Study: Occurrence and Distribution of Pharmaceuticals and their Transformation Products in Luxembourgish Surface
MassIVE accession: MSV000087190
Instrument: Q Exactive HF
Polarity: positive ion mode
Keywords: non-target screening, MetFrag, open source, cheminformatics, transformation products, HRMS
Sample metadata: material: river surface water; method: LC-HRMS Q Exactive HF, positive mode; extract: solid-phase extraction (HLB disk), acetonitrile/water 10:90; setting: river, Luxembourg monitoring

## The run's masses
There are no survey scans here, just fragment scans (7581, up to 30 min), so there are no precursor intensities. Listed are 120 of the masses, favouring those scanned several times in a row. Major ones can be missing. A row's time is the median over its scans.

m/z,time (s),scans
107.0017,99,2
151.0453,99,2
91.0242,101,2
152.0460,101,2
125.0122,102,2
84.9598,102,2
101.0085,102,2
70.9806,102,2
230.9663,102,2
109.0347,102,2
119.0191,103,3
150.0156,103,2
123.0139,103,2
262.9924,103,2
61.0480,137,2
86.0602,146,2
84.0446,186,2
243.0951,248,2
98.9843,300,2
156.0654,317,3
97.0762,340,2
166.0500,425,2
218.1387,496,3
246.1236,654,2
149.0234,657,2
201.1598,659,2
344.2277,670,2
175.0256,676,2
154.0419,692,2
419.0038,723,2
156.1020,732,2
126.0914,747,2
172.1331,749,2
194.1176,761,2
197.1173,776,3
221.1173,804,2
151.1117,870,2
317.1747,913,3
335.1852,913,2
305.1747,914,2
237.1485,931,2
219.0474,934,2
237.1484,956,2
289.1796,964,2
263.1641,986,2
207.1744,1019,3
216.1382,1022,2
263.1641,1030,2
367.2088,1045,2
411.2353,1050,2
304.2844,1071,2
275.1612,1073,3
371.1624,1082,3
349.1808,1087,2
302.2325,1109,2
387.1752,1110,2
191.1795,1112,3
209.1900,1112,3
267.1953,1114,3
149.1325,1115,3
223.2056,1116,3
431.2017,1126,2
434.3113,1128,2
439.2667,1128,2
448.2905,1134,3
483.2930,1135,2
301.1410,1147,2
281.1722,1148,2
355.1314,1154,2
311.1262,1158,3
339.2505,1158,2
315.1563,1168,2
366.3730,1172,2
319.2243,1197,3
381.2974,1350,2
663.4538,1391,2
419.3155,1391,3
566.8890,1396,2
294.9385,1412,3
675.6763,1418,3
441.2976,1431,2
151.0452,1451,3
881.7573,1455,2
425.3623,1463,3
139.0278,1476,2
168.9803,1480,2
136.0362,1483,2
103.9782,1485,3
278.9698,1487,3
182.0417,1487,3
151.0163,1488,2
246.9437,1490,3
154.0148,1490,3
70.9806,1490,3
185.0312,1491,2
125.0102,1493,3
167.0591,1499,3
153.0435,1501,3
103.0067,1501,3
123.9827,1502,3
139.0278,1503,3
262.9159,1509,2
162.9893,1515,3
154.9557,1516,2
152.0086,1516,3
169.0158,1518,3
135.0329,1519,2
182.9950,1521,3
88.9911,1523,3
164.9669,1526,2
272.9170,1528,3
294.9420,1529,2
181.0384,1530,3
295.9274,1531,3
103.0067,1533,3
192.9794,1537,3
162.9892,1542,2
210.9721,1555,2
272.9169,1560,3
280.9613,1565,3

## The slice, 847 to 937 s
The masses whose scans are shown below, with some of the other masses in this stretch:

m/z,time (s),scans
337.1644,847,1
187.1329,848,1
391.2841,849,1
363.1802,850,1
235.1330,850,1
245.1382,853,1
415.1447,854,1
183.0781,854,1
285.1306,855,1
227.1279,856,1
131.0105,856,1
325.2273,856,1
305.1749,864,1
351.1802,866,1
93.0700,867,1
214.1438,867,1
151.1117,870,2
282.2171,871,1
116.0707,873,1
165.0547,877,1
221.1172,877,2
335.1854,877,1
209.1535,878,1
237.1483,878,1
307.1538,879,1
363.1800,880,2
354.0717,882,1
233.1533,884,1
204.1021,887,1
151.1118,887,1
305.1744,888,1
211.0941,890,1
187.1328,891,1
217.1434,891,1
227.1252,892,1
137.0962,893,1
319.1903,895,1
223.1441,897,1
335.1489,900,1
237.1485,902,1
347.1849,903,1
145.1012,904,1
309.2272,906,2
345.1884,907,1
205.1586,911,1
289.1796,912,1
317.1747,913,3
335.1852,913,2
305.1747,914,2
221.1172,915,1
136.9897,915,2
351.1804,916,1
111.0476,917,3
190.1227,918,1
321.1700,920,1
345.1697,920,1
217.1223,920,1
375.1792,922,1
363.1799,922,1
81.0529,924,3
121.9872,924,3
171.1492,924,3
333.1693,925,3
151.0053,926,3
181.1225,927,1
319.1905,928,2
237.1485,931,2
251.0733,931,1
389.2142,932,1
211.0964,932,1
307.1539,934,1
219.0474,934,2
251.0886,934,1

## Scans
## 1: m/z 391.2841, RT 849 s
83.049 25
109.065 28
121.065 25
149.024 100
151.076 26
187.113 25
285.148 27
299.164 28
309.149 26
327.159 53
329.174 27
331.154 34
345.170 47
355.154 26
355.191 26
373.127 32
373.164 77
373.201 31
The ion is C24H39O4+.

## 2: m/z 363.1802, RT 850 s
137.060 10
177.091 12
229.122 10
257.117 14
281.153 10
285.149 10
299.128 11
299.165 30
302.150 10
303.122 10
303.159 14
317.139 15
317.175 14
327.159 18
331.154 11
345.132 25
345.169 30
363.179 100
Losses from the precursor: 2 H2O to 327.159, C2H6O to 317.139, C2H4O2 to 303.159, CH2O2 + H2O to 299.165.

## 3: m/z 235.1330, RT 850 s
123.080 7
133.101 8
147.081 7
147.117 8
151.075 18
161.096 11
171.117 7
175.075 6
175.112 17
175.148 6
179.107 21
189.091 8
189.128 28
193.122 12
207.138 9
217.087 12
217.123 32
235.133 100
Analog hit: artemisinin | CC1CCC2C(C)C(=O)OC3OC4(C)CCC1C32OO4 | [M+H-H2O]+ | delta -30.0106 | -CH2O. Ion formula C14H19O3+. The scaffold is a hypothesis.
Peaks:
123.080: C8H11O+
133.101: C10H13+
147.081: C10H11O+ (loss of C4H8O2)
147.117: C11H15+ (loss of C3H4O3)
151.075: C9H11O2+ (loss of C5H8O)
161.096: C11H13O+ (loss of C3H6O2)
171.117: C13H15+ (loss of CH2O2 + H2O)
175.112: C12H15O+ (loss of C2H4O2)
179.107: C11H15O2+ (loss of C3H4O)
189.091: C12H13O2+ (loss of C2H6O)
189.128: C13H17O+ (loss of CH2O2)
207.138: C13H19O2+ (loss of CO)
217.123: C14H17O2+ (loss of H2O)
235.133: C14H19O3+ precursor

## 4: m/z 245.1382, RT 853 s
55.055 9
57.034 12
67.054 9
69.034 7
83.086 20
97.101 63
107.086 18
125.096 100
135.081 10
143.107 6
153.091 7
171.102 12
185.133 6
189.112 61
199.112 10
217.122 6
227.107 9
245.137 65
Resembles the [M+H]+ spectrum of Diethyl 2-methyl-3-oxosuccinate (CCOC(=O)C(=O)C(C)C(=O)OCC, m/z 203.0914); the precursor differs by +C3H6. Ion C12H21O5+, neutral C12H20O5. The scaffold is a hypothesis.
Peaks:
55.055: C4H7+
57.034: C3H5O+
67.054: C5H7+
69.034: C4H5O+
83.086: C6H11+
97.101: C7H13+
107.086: C8H11+
125.096: C8H13O+
135.081: C9H11O+
153.091: C9H13O2+ (loss of C3H8O3)
171.102: C9H15O3+ (loss of C3H6O2)
189.112: C9H17O4+ (loss of C3H4O)
245.137: C12H21O5+ precursor

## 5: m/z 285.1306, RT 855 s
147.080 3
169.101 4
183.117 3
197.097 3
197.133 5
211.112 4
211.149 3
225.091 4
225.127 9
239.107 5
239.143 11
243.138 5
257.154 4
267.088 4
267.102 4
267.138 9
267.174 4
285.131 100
Reads as calcium adduct ion (CaC12H25N2OS+). Estimated probability 0.58.

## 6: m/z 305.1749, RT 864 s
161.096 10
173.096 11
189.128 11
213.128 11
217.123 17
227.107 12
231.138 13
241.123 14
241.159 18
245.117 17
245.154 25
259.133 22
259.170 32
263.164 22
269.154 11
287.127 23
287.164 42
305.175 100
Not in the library, but it fragments like parthenolide (C=C1C(=O)OC2C1CCC(C)=CCCC1(C)OC21) offset by +56.0262 = +C3H4O. So [M+H]+ of C18H24O4. Treat the relationship as a lead only.
Peaks:
161.096: C11H13O+
173.096: C12H13O+
189.128: C13H17O+
213.128: C15H17O+ (loss of C3H8O3)
217.123: C14H17O2+ (loss of C4H8O2)
227.107: C15H15O2+
231.138: C15H19O2+ (loss of C3H6O2)
241.159: C17H21O+ (loss of CH2O2 + H2O)
245.117: C15H17O3+ (loss of C3H8O)
245.154: C16H21O2+ (loss of C2H4O2)
259.133: C16H19O3+ (loss of C2H6O)
259.170: C17H23O2+ (loss of CH2O2)
269.154: C18H21O2+ (loss of 2 H2O)
287.164: C18H23O3+ (loss of H2O)
305.175: C18H25O4+ precursor

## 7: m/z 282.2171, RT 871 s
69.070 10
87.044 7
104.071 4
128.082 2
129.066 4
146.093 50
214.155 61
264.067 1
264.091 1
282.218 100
Losses from the precursor: C5H8 to 214.155. Formula candidates: C15H28N3O2+, score 0.61. Under C15H28N3O2+: fragment formulas: 214.155 C10H20N3O2+, 146.093 C5H12N3O2+, 129.066 C5H9N2O2+, 104.071 C4H10NO2+, 87.044 C4H7O2+, 69.070 C5H9+.

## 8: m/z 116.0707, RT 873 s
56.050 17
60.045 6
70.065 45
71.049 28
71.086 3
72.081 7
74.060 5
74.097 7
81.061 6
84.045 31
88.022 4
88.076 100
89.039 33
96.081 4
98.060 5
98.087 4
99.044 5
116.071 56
Ion C5H10NO2+, likely [M+H]+ of C5H9NO2; structure open. Estimated probability 0.88.
Peaks:
56.050: C3H6N+ (loss of C2H4O2)
60.045: C2H6NO+ (loss of C3H4O)
70.065: C4H8N+ (loss of CH2O2)
71.049: C4H7O+ (loss of CH3NO)
72.081: C4H10N+ (loss of CO2)
74.060: C3H8NO+ (loss of C2H2O)
84.045: C4H6NO+ (loss of CH4O)
88.076: C4H10NO+ (loss of CO)
98.060: C5H8NO+ (loss of H2O)
99.044: C5H7O2+ (loss of NH3)
116.071: C5H10NO2+ precursor

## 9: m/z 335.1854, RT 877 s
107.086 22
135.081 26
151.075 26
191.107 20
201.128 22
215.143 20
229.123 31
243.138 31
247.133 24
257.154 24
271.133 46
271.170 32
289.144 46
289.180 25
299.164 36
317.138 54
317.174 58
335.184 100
Losses from the precursor: 2 H2O to 299.164, CH2O2 to 289.180, C2H6O to 289.144, CH2O2 + H2O to 271.170. Fragments with one fitting formula: 135.081 C9H11O+, 107.086 C8H11+.

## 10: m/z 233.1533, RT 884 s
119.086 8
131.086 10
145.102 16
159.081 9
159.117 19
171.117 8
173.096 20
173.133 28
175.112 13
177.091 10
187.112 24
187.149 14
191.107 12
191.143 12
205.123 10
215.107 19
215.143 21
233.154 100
The ion is C15H21O2+. Estimated probability 1.00.
Peaks:
119.086: C9H11+
131.086: C10H11+
145.102: C11H13+ (loss of C4H8O2)
159.081: C11H11O+ (loss of C4H10O)
159.117: C12H15+ (loss of C3H6O2)
171.117: C13H15+ (loss of C2H6O2)
173.096: C12H13O+ (loss of C3H8O)
173.133: C13H17+ (loss of C2H4O2)
175.112: C12H15O+ (loss of C3H6O)
177.091: C11H13O2+ (loss of C4H8)
187.112: C13H15O+ (loss of C2H6O)
187.149: C14H19+ (loss of CH2O2)
191.107: C12H15O2+ (loss of C3H6)
191.143: C13H19O+ (loss of C2H2O)
205.123: C13H17O2+ (loss of C2H4)
215.143: C15H19O+ (loss of H2O)
233.154: C15H21O2+ precursor

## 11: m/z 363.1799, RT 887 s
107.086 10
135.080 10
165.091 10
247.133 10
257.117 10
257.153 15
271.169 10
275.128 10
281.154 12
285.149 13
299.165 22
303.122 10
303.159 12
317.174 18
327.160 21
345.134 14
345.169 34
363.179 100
Ion C20H27O6+, likely [M+H]+ of C20H26O6; structure open. Estimated probability 0.84.
Peaks:
107.086: C8H11+
135.080: C9H11O+
165.091: C10H13O2+
247.133: C15H19O3+
257.117: C16H17O3+
257.153: C17H21O2+
271.169: C18H23O2+ (loss of C2H4O4)
275.128: C16H19O4+ (loss of C4H8O2)
281.154: C19H21O2+
285.149: C18H21O3+ (loss of C2H6O3)
299.165: C19H23O3+ (loss of CH2O2 + H2O)
303.159: C18H23O4+ (loss of C2H4O2)
317.174: C19H25O4+ (loss of CH2O2)
327.160: C20H23O4+ (loss of 2 H2O)
345.169: C20H25O5+ (loss of H2O)
363.179: C20H27O6+ precursor

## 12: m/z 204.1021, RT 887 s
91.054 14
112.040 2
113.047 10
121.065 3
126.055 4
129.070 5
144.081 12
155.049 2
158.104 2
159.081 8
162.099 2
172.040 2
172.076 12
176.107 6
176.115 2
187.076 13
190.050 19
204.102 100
The ion is C12H14NO2+. Estimated probability 1.00.
Ranked candidates for C12H13NO2 [M+H]+:
2-benzyl-3-methoxy-1,2-dihydropyrrol-5-one, COC1=CC(=O)NC1Cc1ccccc1 (0.43)
none of these (0.57)
Peaks:
91.054: C7H7+
112.040: C5H6NO2+ (loss of C7H8)
121.065: C8H9O+ (loss of C4H5NO)
126.055: C6H8NO2+ (loss of C6H6)
129.070: C10H9+ (loss of C2H5NO2)
144.081: C10H10N+ (loss of C2H4O2)
155.049: C11H7O+
159.081: C11H11O+ (loss of CH3NO)
172.076: C11H10NO+ (loss of CH4O)
176.107: C11H14NO+ (loss of CO)
187.076: C12H11O2+ (loss of NH3)
204.102: C12H14NO2+ precursor

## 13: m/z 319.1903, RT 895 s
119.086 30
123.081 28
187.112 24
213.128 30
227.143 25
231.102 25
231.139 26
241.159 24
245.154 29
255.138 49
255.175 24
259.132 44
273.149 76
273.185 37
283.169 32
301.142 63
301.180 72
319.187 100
The ion is C19H27O4+. Estimated probability 1.00.
Peaks:
119.086: C9H11+
123.081: C8H11O+
187.112: C13H15O+
213.128: C15H17O+
227.143: C16H19O+ (loss of C3H8O3)
231.102: C14H15O3+ (loss of C5H12O)
231.139: C15H19O2+ (loss of C4H8O2)
241.159: C17H21O+ (loss of C2H6O3)
245.154: C16H21O2+ (loss of C3H6O2)
255.138: C17H19O2+
255.175: C18H23O+ (loss of CH2O2 + H2O)
259.132: C16H19O3+ (loss of C3H8O)
273.149: C17H21O3+ (loss of C2H6O)
273.185: C18H25O2+ (loss of CH2O2)
283.169: C19H23O2+ (loss of 2 H2O)
301.180: C19H25O3+ (loss of H2O)
319.187: C19H27O4+ precursor

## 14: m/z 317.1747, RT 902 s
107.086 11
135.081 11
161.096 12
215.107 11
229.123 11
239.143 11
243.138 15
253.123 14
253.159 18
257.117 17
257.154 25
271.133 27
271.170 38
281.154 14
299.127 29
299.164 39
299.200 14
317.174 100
The ion is C19H25O4+. Estimated probability 0.99.
Peaks:
107.086: C8H11+
135.081: C9H11O+
161.096: C11H13O+
215.107: C14H15O2+
229.123: C15H17O2+ (loss of C4H8O2)
239.143: C17H19O+ (loss of C2H6O3)
243.138: C16H19O2+ (loss of C3H6O2)
253.123: C17H17O2+
253.159: C18H21O+ (loss of CH2O2 + H2O)
257.117: C16H17O3+ (loss of C3H8O)
257.154: C17H21O2+ (loss of C2H4O2)
271.133: C17H19O3+ (loss of C2H6O)
271.170: C18H23O2+ (loss of CH2O2)
281.154: C19H21O2+ (loss of 2 H2O)
299.164: C19H23O3+ (loss of H2O)
317.174: C19H25O4+ precursor

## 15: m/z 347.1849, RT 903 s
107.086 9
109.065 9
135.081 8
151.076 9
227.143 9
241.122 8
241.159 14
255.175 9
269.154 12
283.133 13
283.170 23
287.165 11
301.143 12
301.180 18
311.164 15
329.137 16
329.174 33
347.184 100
The ion is C20H27O5+. Estimated probability 0.99.
Peaks:
107.086: C8H11+
109.065: C7H9O+
135.081: C9H11O+
151.076: C9H11O2+
227.143: C16H19O+
241.122: C16H17O2+
241.159: C17H21O+
255.175: C18H23O+ (loss of C2H4O4)
269.154: C18H21O2+ (loss of C2H6O3)
283.133: C18H19O3+
283.170: C19H23O2+ (loss of CH2O2 + H2O)
287.165: C18H23O3+ (loss of C2H4O2)
301.143: C18H21O4+ (loss of C2H6O)
301.180: C19H25O3+ (loss of CH2O2)
311.164: C20H23O3+ (loss of 2 H2O)
329.174: C20H25O4+ (loss of H2O)
347.184: C20H27O5+ precursor

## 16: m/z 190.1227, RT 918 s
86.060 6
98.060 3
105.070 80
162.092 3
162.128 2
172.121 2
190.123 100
The ion is C12H16NO+. Estimated probability 1.00.
Peaks:
86.060: C4H8NO+
98.060: C5H8NO+ (loss of C7H8)
105.070: C8H9+ (loss of C4H7NO)
162.092: C10H12NO+ (loss of C2H4)
190.123: C12H16NO+ precursor

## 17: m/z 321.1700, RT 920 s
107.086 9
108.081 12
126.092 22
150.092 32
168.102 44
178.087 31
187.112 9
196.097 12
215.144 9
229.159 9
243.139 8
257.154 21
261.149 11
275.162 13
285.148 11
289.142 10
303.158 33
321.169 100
The ion is C18H25O5+. This scan alone may not settle the call.

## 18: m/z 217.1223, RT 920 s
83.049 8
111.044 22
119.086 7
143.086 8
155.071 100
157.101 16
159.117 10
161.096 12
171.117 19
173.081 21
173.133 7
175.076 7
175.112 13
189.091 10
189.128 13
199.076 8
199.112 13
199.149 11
The ion is C14H17O2+.

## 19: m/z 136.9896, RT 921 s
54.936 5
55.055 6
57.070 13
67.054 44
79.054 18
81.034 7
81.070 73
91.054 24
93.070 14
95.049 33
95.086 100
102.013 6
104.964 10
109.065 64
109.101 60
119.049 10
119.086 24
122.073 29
No annotation.

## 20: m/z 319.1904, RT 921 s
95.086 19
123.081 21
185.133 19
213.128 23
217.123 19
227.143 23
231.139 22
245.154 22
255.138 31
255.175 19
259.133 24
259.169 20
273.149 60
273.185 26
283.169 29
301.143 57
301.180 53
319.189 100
The ion is C19H27O4+. Estimated probability 1.00.
Peaks:
95.086: C7H11+
123.081: C8H11O+
185.133: C14H17+
213.128: C15H17O+
217.123: C14H17O2+
227.143: C16H19O+ (loss of C3H8O3)
231.139: C15H19O2+ (loss of C4H8O2)
245.154: C16H21O2+ (loss of C3H6O2)
255.138: C17H19O2+
255.175: C18H23O+ (loss of CH2O2 + H2O)
259.133: C16H19O3+ (loss of C3H8O)
259.169: C17H23O2+ (loss of C2H4O2)
273.149: C17H21O3+ (loss of C2H6O)
273.185: C18H25O2+ (loss of CH2O2)
283.169: C19H23O2+ (loss of 2 H2O)
301.180: C19H25O3+ (loss of H2O)
319.189: C19H27O4+ precursor

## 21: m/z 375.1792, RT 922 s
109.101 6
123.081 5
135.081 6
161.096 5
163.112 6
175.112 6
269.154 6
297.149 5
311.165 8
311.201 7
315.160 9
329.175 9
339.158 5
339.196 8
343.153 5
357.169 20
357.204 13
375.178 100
Losses from the precursor: H2O to 357.169, CH4O to 343.153, CH2O2 to 329.175, CH2O2 + H2O to 311.165. Fragments with one fitting formula: 135.081 C9H11O+, 123.081 C8H11O+, 109.101 C8H13+.

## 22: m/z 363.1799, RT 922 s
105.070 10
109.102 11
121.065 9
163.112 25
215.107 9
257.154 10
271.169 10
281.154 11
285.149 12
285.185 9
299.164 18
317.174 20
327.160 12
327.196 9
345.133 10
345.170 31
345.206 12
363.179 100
Ion C20H27O6+, likely [M+H]+ of C20H26O6; structure open. Estimated probability 0.84.
Peaks:
105.070: C8H9+
109.102: C8H13+
121.065: C8H9O+
163.112: C11H15O+
215.107: C14H15O2+
257.154: C17H21O2+
271.169: C18H23O2+ (loss of C2H4O4)
281.154: C19H21O2+
285.149: C18H21O3+ (loss of C2H6O3)
285.185: C19H25O2+ (loss of CH2O4)
299.164: C19H23O3+ (loss of CH2O2 + H2O)
317.174: C19H25O4+ (loss of CH2O2)
327.160: C20H23O4+ (loss of 2 H2O)
345.170: C20H25O5+ (loss of H2O)
363.179: C20H27O6+ precursor

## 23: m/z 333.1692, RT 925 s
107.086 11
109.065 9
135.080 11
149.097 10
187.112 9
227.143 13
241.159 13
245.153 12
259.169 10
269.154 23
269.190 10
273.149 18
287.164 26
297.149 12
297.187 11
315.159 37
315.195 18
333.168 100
The ion is C19H25O5+. Estimated probability 1.00.
Peaks:
107.086: C8H11+
109.065: C7H9O+
135.080: C9H11O+
149.097: C10H13O+
187.112: C13H15O+
227.143: C16H19O+
241.159: C17H21O+ (loss of C2H4O4)
245.153: C16H21O2+ (loss of C3H4O3)
259.169: C17H23O2+ (loss of C2H2O3)
269.154: C18H21O2+ (loss of CH2O2 + H2O)
273.149: C17H21O3+ (loss of C2H4O2)
287.164: C18H23O3+ (loss of CH2O2)
297.149: C19H21O3+ (loss of 2 H2O)
315.159: C19H23O4+ (loss of H2O)
333.168: C19H25O5+ precursor

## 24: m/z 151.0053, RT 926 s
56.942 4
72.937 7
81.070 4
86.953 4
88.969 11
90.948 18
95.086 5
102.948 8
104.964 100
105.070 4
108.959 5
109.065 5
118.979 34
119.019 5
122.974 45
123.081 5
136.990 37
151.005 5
Likely inorganic or metal-containing ion. Estimated probability 0.80.

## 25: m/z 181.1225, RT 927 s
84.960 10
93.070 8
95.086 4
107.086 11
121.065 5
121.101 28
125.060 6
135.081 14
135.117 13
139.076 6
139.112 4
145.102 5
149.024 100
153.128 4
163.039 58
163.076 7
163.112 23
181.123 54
The ion is C11H17O2+.

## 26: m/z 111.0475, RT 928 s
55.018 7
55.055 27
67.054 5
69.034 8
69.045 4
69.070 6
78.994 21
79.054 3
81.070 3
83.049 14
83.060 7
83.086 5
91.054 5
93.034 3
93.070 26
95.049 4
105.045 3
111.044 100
Unknown.

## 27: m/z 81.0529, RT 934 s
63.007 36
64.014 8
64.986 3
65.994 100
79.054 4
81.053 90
Ion formula probably C5H6N+. What was isolated is the M+1 isotope of that ion.

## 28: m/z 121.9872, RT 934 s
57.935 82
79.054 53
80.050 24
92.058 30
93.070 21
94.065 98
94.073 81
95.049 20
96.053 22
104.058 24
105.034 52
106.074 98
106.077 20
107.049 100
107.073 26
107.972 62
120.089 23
No annotation.

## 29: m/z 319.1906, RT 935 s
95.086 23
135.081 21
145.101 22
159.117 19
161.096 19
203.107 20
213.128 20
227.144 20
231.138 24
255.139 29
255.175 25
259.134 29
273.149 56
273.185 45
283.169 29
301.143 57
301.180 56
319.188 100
Losses from the precursor: H2O to 301.180, 2 H2O to 283.169, CH2O2 to 273.185, C2H6O to 273.149. Fragments with one fitting formula: 159.117 C12H15+, 145.101 C11H13+, 135.081 C9H11O+, 95.086 C7H11+.

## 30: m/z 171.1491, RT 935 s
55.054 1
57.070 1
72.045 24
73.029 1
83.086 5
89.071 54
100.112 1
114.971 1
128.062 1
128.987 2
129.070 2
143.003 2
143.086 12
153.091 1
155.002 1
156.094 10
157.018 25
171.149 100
Tentatively 3-Cyclohexyl-1,1-dimethylurea, CN(C)C(=O)NC1CCCCC1 or a related isomer (C9H18N2O, [M+H]+). Estimated probability 0.55.
Ranked candidates for C9H18N2O [M+H]+:
3-Cyclohexyl-1,1-dimethylurea, CN(C)C(=O)NC1CCCCC1 (0.28)
none of these (0.72)
Peaks:
72.045: C3H6NO+ (loss of C6H13N)
83.086: C6H11+ (loss of C3H8N2O)
89.071: C3H9N2O+ (loss of C6H10)
171.149: C9H19N2O+ precursor

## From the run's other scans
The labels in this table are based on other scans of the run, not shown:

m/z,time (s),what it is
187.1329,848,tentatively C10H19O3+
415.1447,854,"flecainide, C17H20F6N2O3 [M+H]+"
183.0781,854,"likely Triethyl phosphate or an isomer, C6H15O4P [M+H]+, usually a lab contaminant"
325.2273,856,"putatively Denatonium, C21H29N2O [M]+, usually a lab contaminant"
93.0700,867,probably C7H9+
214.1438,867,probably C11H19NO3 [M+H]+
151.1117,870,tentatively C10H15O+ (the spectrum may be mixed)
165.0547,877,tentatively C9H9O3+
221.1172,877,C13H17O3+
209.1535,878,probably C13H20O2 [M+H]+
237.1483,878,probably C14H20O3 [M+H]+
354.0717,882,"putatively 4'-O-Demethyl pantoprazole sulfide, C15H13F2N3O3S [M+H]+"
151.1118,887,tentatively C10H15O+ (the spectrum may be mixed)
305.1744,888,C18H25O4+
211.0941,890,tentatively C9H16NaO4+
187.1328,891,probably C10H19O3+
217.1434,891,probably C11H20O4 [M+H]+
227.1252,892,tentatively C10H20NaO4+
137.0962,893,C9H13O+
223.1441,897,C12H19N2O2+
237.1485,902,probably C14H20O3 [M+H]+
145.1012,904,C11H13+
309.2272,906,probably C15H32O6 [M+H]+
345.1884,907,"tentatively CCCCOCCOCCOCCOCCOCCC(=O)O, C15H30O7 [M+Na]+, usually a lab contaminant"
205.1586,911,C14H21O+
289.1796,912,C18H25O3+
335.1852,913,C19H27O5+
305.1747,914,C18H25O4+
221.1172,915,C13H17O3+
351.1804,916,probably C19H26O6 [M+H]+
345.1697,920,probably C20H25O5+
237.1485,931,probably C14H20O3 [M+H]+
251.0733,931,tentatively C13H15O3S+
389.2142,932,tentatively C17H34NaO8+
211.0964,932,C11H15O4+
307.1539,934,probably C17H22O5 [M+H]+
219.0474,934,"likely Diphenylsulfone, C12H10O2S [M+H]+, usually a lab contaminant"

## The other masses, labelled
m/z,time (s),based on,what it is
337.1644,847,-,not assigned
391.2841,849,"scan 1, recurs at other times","probably C24H39O4+ (perhaps background, or a peak's tail)"
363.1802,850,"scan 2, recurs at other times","not assigned (perhaps background, or a peak's tail)"
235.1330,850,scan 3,C14H19O3+
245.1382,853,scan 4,probably C12H20O5 [M+H]+
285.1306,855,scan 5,probably a calcium adduct ion
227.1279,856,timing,probably [M+H-H2O]+ of the molecule that gives 245.1382 (C12H20O5)
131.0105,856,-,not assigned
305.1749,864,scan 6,probably C18H24O4 [M+H]+
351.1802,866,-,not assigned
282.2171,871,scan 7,not assigned
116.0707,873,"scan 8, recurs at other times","probably C5H9NO2 [M+H]+ (perhaps background, or a peak's tail)"
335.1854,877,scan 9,not assigned
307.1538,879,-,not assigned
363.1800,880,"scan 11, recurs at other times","probably C20H26O6 [M+H]+ (perhaps background, or a peak's tail)"
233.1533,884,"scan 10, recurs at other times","C15H21O2+ (perhaps background, or a peak's tail)"
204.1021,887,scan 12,C12H14NO2+
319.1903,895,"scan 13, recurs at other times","C19H27O4+ (perhaps background, or a peak's tail)"
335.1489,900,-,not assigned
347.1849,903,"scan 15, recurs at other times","C20H27O5+ (perhaps background, or a peak's tail)"
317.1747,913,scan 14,C19H25O4+
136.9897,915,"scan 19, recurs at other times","not assigned (perhaps background, or a peak's tail)"
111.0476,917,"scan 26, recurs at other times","not assigned (perhaps background, or a peak's tail)"
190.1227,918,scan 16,C12H16NO+
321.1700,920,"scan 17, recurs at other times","probably C18H25O5+ (perhaps background, or a peak's tail)"
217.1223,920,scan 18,probably C14H17O2+
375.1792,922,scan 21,not assigned
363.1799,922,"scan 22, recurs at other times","probably C20H26O6 [M+H]+ (perhaps background, or a peak's tail)"
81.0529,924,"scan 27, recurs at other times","perhaps an isotope peak of C5H6N+ (perhaps background, or a peak's tail)"
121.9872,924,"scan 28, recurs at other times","not assigned (perhaps background, or a peak's tail)"
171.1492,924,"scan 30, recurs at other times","tentatively 3-Cyclohexyl-1,1-dimethylurea or an isomer, C9H18N2O [M+H]+ (perhaps background, or a peak's tail)"
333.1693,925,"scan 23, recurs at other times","C19H25O5+ (perhaps background, or a peak's tail)"
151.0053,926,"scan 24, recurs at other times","probably an inorganic or metal-containing ion (perhaps background, or a peak's tail)"
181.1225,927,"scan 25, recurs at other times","probably C11H17O2+ (perhaps background, or a peak's tail)"
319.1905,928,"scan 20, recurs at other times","C19H27O4+ (perhaps background, or a peak's tail)"
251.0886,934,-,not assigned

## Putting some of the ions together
- At 853 s, 2 masses probably come from one molecule, C12H20O5: 245.1382 [M+H]+ and 227.1279 [M+H-H2O]+.